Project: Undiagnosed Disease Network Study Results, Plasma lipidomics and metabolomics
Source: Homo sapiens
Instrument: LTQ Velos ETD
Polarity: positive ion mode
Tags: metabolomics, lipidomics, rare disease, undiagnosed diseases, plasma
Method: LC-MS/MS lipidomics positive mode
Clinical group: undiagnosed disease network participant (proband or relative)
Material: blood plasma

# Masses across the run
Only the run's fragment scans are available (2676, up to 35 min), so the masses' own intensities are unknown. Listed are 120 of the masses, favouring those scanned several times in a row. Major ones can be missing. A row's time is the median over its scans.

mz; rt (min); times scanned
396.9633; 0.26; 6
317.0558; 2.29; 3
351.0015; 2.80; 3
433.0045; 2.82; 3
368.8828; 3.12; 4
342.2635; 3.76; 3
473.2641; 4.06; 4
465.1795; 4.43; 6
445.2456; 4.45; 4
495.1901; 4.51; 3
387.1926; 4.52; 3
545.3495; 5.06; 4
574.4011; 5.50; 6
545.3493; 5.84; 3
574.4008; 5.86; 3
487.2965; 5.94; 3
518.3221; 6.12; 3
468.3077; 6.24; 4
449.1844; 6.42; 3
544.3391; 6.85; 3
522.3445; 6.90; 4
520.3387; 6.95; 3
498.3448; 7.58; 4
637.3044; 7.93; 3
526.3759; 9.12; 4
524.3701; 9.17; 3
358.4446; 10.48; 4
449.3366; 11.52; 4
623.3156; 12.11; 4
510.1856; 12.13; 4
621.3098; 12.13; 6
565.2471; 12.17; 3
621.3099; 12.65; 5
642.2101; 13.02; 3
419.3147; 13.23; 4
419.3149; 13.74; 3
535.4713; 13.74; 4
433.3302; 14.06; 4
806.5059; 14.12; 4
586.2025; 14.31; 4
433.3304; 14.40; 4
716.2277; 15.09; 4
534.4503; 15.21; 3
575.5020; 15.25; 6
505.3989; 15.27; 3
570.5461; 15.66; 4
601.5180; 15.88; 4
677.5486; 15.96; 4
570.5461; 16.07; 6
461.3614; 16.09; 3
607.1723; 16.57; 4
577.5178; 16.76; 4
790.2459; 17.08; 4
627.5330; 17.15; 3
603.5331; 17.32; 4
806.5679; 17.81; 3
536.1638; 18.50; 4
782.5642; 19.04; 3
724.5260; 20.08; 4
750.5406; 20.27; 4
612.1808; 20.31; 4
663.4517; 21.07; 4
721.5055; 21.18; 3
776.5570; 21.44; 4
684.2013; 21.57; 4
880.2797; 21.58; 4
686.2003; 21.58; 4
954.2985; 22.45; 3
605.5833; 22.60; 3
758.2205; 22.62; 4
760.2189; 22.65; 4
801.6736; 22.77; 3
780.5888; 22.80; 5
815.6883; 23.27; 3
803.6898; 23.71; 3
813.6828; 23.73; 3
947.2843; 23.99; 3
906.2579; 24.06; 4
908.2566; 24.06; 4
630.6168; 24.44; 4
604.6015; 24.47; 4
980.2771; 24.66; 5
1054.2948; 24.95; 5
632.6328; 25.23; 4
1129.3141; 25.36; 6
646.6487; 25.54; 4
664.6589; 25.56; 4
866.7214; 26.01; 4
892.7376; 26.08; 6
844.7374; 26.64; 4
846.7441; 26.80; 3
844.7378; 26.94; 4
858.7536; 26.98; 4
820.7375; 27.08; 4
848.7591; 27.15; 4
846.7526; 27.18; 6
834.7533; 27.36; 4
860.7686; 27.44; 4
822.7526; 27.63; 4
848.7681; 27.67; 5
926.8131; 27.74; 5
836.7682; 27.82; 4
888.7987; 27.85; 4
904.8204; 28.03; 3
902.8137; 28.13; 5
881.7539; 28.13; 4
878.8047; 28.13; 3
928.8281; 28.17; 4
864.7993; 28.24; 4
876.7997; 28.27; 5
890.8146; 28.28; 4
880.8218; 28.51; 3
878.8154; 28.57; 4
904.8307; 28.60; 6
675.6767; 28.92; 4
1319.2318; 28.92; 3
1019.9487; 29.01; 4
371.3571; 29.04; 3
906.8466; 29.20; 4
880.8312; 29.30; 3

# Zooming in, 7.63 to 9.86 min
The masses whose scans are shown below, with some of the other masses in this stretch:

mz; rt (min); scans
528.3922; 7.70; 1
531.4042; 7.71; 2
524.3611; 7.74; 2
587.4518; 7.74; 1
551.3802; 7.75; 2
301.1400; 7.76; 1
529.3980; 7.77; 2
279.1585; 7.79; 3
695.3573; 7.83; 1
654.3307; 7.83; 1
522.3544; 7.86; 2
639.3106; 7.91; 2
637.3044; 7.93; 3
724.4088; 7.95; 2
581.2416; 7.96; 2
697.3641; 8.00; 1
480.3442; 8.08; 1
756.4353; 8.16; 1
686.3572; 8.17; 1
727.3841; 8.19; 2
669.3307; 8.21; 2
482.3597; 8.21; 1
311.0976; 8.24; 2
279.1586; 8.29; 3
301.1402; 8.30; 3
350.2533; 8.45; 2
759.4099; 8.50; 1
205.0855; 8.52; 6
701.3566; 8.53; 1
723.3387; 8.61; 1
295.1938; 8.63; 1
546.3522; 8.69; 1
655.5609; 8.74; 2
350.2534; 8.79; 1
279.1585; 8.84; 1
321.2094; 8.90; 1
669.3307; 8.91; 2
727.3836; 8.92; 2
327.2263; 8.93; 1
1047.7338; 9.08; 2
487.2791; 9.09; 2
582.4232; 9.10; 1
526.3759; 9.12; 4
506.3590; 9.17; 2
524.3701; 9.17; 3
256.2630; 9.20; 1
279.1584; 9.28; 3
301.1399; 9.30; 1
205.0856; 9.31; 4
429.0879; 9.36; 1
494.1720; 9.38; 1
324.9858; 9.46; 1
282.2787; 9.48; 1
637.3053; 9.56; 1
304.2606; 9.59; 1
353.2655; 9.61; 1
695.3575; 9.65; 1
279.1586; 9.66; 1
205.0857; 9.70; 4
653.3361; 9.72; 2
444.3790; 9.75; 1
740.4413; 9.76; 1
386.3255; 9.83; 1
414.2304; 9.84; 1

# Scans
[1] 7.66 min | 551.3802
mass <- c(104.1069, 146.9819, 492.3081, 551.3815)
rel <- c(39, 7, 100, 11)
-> Neutral losses: C3H9N to 492.3081. Fragments with one fitting formula: 104.1069 C5H14NO+. Formula: undetermined. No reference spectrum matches.

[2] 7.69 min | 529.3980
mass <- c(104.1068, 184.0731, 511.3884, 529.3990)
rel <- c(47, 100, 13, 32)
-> Neutral losses: H2O to 511.3884. Ranked ion formulas (unconfirmed): C32H53N2O4+ 0.87. If right, neutral C32H52N2O4, [M+H]+. Under C32H53N2O4+: fragment formulas: 511.3884 C32H51N2O3+, 104.1068 C5H14NO+. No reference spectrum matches.

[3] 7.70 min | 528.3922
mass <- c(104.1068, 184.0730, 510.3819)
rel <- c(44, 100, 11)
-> Neutral losses: H2O to 510.3819. Fragments with one fitting formula: 104.1068 C5H14NO+. Formula: undetermined. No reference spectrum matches.

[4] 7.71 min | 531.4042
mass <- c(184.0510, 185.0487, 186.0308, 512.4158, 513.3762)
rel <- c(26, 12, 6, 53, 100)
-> Ion formula probably C33H55O5+. A better scan would help confirm this. Some main peaks are unassigned, so the spectrum may be mixed.

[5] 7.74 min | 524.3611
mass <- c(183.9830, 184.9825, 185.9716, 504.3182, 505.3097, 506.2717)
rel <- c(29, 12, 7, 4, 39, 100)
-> Ion formula C26H53NO7P+; adduct and structure open. What was isolated is the M+2 isotope of that ion.

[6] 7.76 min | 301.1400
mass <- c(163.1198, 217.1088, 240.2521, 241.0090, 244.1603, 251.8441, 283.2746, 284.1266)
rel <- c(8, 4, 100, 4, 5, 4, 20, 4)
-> Ion formula C16H22NaO4+; adduct and structure open. This ion alone may not settle the call. Some main peaks are unassigned, so the spectrum may be mixed.

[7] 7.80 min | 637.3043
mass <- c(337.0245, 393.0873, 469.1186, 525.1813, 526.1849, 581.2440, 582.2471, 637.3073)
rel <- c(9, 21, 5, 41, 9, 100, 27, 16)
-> Ion formula probably C33H51O8P2+. Confidence 0.58.
Candidates for C33H50O8P2 [M+H]+, with the chance of each:
- CC(C)(C)c1ccc(OP2(=O)OCC3(CO2)COP(=O)(Oc2ccc(C(C)(C)C)cc2C(C)(C)C)OC3)c(C(C)(C)C)c1: 0.47
- something else: 0.53
Annotated peaks:
- 637.3073 C33H51O8P2+ (precursor)
- 581.2440 C29H43O8P2+
- 525.1813 C25H35O8P2+
- 469.1186 C21H27O8P2+
- 393.0873 C15H23O8P2+
- 337.0245 C11H15O8P2+

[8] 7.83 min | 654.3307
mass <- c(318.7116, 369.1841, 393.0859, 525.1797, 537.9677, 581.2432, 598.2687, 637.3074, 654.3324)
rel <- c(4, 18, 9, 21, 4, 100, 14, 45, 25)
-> Ion formula probably C33H54NO8P2+. Confidence 0.58.
Candidates for C33H50O8P2 [M+NH4]+, with the chance of each:
- CC(C)(C)c1ccc(OP2(=O)OCC3(CO2)COP(=O)(Oc2ccc(C(C)(C)C)cc2C(C)(C)C)OC3)c(C(C)(C)C)c1: 0.33
- something else: 0.67
Annotated peaks:
- 654.3324 C33H54NO8P2+ (precursor)
- 598.2687 C29H46NO8P2+
- 581.2432 C29H43O8P2+
- 525.1797 C25H35O8P2+
- 393.0859 C15H23O8P2+

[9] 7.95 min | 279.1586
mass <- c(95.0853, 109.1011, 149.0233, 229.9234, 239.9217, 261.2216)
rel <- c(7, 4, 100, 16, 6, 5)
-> Ion C16H23O4+, likely [M+H]+ of C16H22O4; structure open. Confidence 0.96. Likely class: Benzene and substituted derivatives.
Annotated peaks:
- 149.0233 C8H5O3+
- 109.1011 C8H13+
- 95.0853 C7H11+

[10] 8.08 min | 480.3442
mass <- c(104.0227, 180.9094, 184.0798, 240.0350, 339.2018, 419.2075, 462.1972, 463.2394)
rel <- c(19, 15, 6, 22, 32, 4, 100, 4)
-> Ion formula C24H51NO6P+; adduct and structure open. A better scan would help confirm this. Some main peaks are unassigned, so the spectrum may be mixed.

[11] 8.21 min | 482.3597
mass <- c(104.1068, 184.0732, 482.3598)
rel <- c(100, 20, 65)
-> Likely the lipid LPC O-16:0 (C24H52NO6P, [M+H]+). Confidence 0.84.
Annotated peaks:
- 482.3598 C24H53NO6P+ (precursor)
- 184.0732 C5H15NO4P+
- 104.1068 C5H14NO+

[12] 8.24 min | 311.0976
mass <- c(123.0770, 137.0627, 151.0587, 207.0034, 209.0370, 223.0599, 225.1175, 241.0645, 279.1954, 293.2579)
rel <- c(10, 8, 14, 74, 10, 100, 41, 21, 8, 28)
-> Reads as siloxane background ion. A better scan would help confirm this. Confidence 0.93.

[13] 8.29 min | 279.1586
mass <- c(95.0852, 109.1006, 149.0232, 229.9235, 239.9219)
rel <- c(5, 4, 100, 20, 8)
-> Ion C16H23O4+, likely [M+H]+ of C16H22O4; structure open. Confidence 0.95. Likely class: Benzene and substituted derivatives.
Annotated peaks:
- 149.0232 C8H5O3+
- 109.1006 C8H13+
- 95.0852 C7H11+

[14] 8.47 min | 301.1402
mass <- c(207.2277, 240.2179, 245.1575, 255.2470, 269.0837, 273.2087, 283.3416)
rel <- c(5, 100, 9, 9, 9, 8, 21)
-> Ion formula probably C16H22NaO4+. A better scan would help confirm this. Some main peaks are unassigned, so the spectrum may be mixed.

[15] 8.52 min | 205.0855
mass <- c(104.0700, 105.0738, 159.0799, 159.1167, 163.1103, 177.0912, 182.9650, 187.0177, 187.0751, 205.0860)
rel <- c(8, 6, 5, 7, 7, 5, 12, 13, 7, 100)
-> Ion formula probably C12H13O3+. A better scan would help confirm this.

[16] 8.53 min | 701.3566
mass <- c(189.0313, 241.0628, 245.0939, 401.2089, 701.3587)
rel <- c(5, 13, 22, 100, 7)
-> Ion formula probably C35H59O10P2+. Confidence 0.75.
Annotated peaks:
- 701.3587 C35H59O10P2+ (precursor)
- 401.2089 C20H34O6P+
- 245.0939 C11H18O4P+
- 241.0628 C11H14O4P+
- 189.0313 C7H10O4P+

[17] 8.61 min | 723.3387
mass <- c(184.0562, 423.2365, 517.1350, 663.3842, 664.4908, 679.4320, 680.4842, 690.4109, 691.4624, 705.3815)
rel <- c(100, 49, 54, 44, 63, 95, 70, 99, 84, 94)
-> Ion formula probably C35H58NaO10P2+. This ion alone may not settle the call.

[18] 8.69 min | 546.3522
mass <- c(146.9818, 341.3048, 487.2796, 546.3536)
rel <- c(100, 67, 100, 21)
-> Likely the lipid LPC 18:0 (C26H54NO7P, [M+Na]+). Confidence 0.74.
Annotated peaks:
- 546.3536 C26H54NNaO7P+ (precursor)
- 487.2796 C23H45NaO7P+
- 341.3048 C21H41O3+
- 146.9818 C2H5NaO4P+

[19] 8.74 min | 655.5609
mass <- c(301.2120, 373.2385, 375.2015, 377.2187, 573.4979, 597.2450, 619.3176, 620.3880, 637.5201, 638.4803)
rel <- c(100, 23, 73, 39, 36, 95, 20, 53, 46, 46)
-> Ion formula probably C38H75N2O6+. Some main peaks are unassigned, so the spectrum may be mixed.

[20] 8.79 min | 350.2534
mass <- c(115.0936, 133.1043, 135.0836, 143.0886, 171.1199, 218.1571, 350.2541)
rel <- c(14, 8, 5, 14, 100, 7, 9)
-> Ranked ion formulas (unconfirmed): C18H40NOS2+ 0.12. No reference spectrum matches.

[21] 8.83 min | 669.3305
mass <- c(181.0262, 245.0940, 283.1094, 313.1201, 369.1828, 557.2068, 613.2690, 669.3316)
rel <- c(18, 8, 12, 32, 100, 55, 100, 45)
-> Neutral losses: C4H8 to 613.2690. Ranked ion formulas (unconfirmed): C34H55O9P2+ 0.17. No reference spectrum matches.

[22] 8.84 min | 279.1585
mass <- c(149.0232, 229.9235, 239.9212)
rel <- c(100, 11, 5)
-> Ion C16H23O4+, likely [M+H]+ of C16H22O4; structure open. Confidence 0.92.
Annotated peaks:
- 149.0232 C8H5O3+

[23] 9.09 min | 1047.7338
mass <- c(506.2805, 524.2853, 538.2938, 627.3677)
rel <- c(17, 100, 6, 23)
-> Ion formula probably C52H109N2O14P2+. A better scan would help confirm this. Some main peaks are unassigned, so the spectrum may be mixed.

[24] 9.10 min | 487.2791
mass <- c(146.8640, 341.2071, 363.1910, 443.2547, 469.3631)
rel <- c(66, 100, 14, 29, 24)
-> Ion formula probably C23H45NaO7P+. A better scan would help confirm this.

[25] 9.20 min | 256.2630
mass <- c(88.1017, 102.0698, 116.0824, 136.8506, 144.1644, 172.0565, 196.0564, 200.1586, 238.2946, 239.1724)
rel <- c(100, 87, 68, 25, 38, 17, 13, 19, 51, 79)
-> Ion formula probably C16H34NO+. Some main peaks are unassigned, so the spectrum may be mixed.

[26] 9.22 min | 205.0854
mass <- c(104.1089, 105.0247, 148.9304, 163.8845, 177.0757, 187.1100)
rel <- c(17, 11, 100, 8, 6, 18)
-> Ion formula probably C12H13O3+. A better scan would help confirm this. Some main peaks are unassigned, so the spectrum may be mixed.

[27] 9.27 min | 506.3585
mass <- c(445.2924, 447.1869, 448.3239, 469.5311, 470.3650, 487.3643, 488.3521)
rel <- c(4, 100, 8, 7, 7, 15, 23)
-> Ion formula probably C26H53NO6P+. A better scan would help confirm this. Some main peaks are unassigned, so the spectrum may be mixed.

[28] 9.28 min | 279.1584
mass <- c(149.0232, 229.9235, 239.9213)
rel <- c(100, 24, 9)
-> Ion C16H23O4+, likely [M+H]+ of C16H22O4; structure open. Confidence 0.92. Likely class: Benzene and substituted derivatives.
Annotated peaks:
- 149.0232 C8H5O3+

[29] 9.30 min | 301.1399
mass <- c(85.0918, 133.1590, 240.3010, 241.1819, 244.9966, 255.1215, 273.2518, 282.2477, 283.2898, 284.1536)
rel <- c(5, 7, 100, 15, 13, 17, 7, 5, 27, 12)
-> Ion formula C16H22NaO4+; adduct and structure open. This ion alone may not settle the call. Some main peaks are unassigned, so the spectrum may be mixed.

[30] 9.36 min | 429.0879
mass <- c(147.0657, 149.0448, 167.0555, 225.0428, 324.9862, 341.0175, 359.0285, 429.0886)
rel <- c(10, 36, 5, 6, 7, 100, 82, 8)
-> Reads as siloxane background ion. Confidence 0.95.

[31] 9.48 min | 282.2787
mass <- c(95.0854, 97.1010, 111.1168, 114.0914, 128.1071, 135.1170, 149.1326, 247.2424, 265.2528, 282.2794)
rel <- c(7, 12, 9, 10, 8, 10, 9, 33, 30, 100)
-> A weak lead: FA 18:1 amide, C18H35NO, [M+H]+. Confidence 0.50.
Annotated peaks:
- 282.2794 C18H36NO+ (precursor)
- 265.2528 C18H33O+
- 247.2424 C18H31+
- 149.1326 C11H17+
- 135.1170 C10H15+
- 128.1071 C7H14NO+
- 114.0914 C6H12NO+
- 111.1168 C8H15+
- 97.1010 C7H13+
- 95.0854 C7H11+

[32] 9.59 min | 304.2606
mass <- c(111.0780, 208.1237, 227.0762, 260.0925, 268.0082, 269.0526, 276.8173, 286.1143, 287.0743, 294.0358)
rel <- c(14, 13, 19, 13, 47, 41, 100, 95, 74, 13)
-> Ion formula C18H35NNaO+; adduct and structure open. This ion alone may not settle the call. Some main peaks are unassigned, so the spectrum may be mixed.

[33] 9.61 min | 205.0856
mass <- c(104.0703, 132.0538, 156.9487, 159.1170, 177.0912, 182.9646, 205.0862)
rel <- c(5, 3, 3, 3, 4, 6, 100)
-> Ion formula probably C12H13O3+. A better scan would help confirm this.

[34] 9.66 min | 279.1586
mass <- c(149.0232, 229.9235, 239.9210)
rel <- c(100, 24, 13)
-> Ion C16H23O4+, likely [M+H]+ of C16H22O4; structure open. Confidence 0.72. Likely class: Benzene and substituted derivatives. A better scan would help confirm this.
Candidates for C16H22O4 [M+H]+, with the chance of each:
- Dibutyl phthalate, CCCCOC(=O)c1ccccc1C(=O)OCCCC: 0.25
- Diisobutyl phthalate, CC(C)COC(=O)c1ccccc1C(=O)OCC(C)C: 0.07
- Octyl hydrogen phthalate, CCCCCCCCOC(=O)c1ccccc1C(=O)O: 0.05
- something else: 0.63
Annotated peaks:
- 149.0232 C8H5O3+

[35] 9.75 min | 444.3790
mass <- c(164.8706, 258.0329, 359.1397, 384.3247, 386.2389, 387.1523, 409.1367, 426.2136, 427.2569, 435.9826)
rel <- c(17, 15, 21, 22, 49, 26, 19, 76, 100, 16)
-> Reads as siloxane background ion. A better scan would help confirm this. Confidence 0.93.

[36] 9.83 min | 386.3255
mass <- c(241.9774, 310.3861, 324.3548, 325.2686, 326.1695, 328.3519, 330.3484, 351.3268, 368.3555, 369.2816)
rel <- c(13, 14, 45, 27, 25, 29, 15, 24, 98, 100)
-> Ion formula probably C22H44NO4+. Some main peaks are unassigned, so the spectrum may be mixed.

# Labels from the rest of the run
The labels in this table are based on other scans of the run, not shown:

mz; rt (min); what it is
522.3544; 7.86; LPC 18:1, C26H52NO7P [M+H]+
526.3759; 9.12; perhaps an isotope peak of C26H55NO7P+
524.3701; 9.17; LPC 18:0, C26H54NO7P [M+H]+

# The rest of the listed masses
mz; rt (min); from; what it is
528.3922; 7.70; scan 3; no label
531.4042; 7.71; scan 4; tentatively C33H55O5+ (the spectrum may be mixed)
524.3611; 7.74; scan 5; perhaps an isotope peak of C26H53NO7P+
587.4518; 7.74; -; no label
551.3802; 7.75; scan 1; no label
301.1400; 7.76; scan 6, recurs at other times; probably C16H22NaO4+ (the spectrum may be mixed) (perhaps background, or a peak's tail)
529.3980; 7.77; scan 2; no label
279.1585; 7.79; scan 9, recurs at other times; probably C16H22O4 [M+H]+ (perhaps background, or a peak's tail)
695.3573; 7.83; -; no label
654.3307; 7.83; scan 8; tentatively C33H54NO8P2+
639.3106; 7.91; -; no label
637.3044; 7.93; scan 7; tentatively C33H51O8P2+
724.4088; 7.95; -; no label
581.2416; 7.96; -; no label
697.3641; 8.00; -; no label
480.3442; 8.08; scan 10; probably C24H51NO6P+ (the spectrum may be mixed)
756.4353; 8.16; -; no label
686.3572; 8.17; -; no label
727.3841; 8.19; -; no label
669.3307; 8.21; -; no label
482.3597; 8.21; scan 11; likely LPC O-16:0, C24H52NO6P [M+H]+
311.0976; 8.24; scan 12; probably a siloxane background ion
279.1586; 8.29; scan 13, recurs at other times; probably C16H22O4 [M+H]+ (perhaps background, or a peak's tail)
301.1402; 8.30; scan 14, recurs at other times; tentatively C16H22NaO4+ (the spectrum may be mixed) (perhaps background, or a peak's tail)
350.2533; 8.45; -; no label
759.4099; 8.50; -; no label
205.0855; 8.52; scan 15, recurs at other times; tentatively C12H13O3+ (perhaps background, or a peak's tail)
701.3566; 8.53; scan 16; tentatively C35H59O10P2+
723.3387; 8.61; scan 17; tentatively C35H58NaO10P2+
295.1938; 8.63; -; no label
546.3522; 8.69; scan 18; likely LPC 18:0, C26H54NO7P [M+Na]+
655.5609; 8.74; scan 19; tentatively C38H75N2O6+ (the spectrum may be mixed)
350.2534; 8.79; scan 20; no label
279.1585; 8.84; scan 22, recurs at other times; probably C16H22O4 [M+H]+ (perhaps background, or a peak's tail)
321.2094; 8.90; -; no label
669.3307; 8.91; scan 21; no label
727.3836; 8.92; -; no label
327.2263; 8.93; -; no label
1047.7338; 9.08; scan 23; tentatively C52H109N2O14P2+ (the spectrum may be mixed)
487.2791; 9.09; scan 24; tentatively C23H45NaO7P+
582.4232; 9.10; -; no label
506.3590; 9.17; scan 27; tentatively C26H53NO6P+ (the spectrum may be mixed)
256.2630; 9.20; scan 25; tentatively C16H34NO+ (the spectrum may be mixed)
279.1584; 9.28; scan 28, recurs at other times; probably C16H22O4 [M+H]+ (perhaps background, or a peak's tail)
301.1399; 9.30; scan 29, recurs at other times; probably C16H22NaO4+ (the spectrum may be mixed) (perhaps background, or a peak's tail)
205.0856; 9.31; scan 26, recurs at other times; tentatively C12H13O3+ (the spectrum may be mixed) (perhaps background, or a peak's tail)
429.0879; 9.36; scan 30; probably a siloxane background ion
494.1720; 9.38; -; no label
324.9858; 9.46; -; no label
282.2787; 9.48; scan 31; tentatively FA 18:1 amide, C18H35NO [M+H]+, usually a lab contaminant
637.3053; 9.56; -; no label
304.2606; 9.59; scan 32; probably C18H35NNaO+ (the spectrum may be mixed)
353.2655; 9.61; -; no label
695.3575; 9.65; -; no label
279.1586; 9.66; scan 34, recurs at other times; probably C16H22O4 [M+H]+ (perhaps background, or a peak's tail)
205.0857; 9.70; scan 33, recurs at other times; tentatively C12H13O3+ (perhaps background, or a peak's tail)
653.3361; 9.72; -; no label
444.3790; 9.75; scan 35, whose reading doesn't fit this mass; no label
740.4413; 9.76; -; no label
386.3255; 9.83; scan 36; tentatively C22H44NO4+ (the spectrum may be mixed)
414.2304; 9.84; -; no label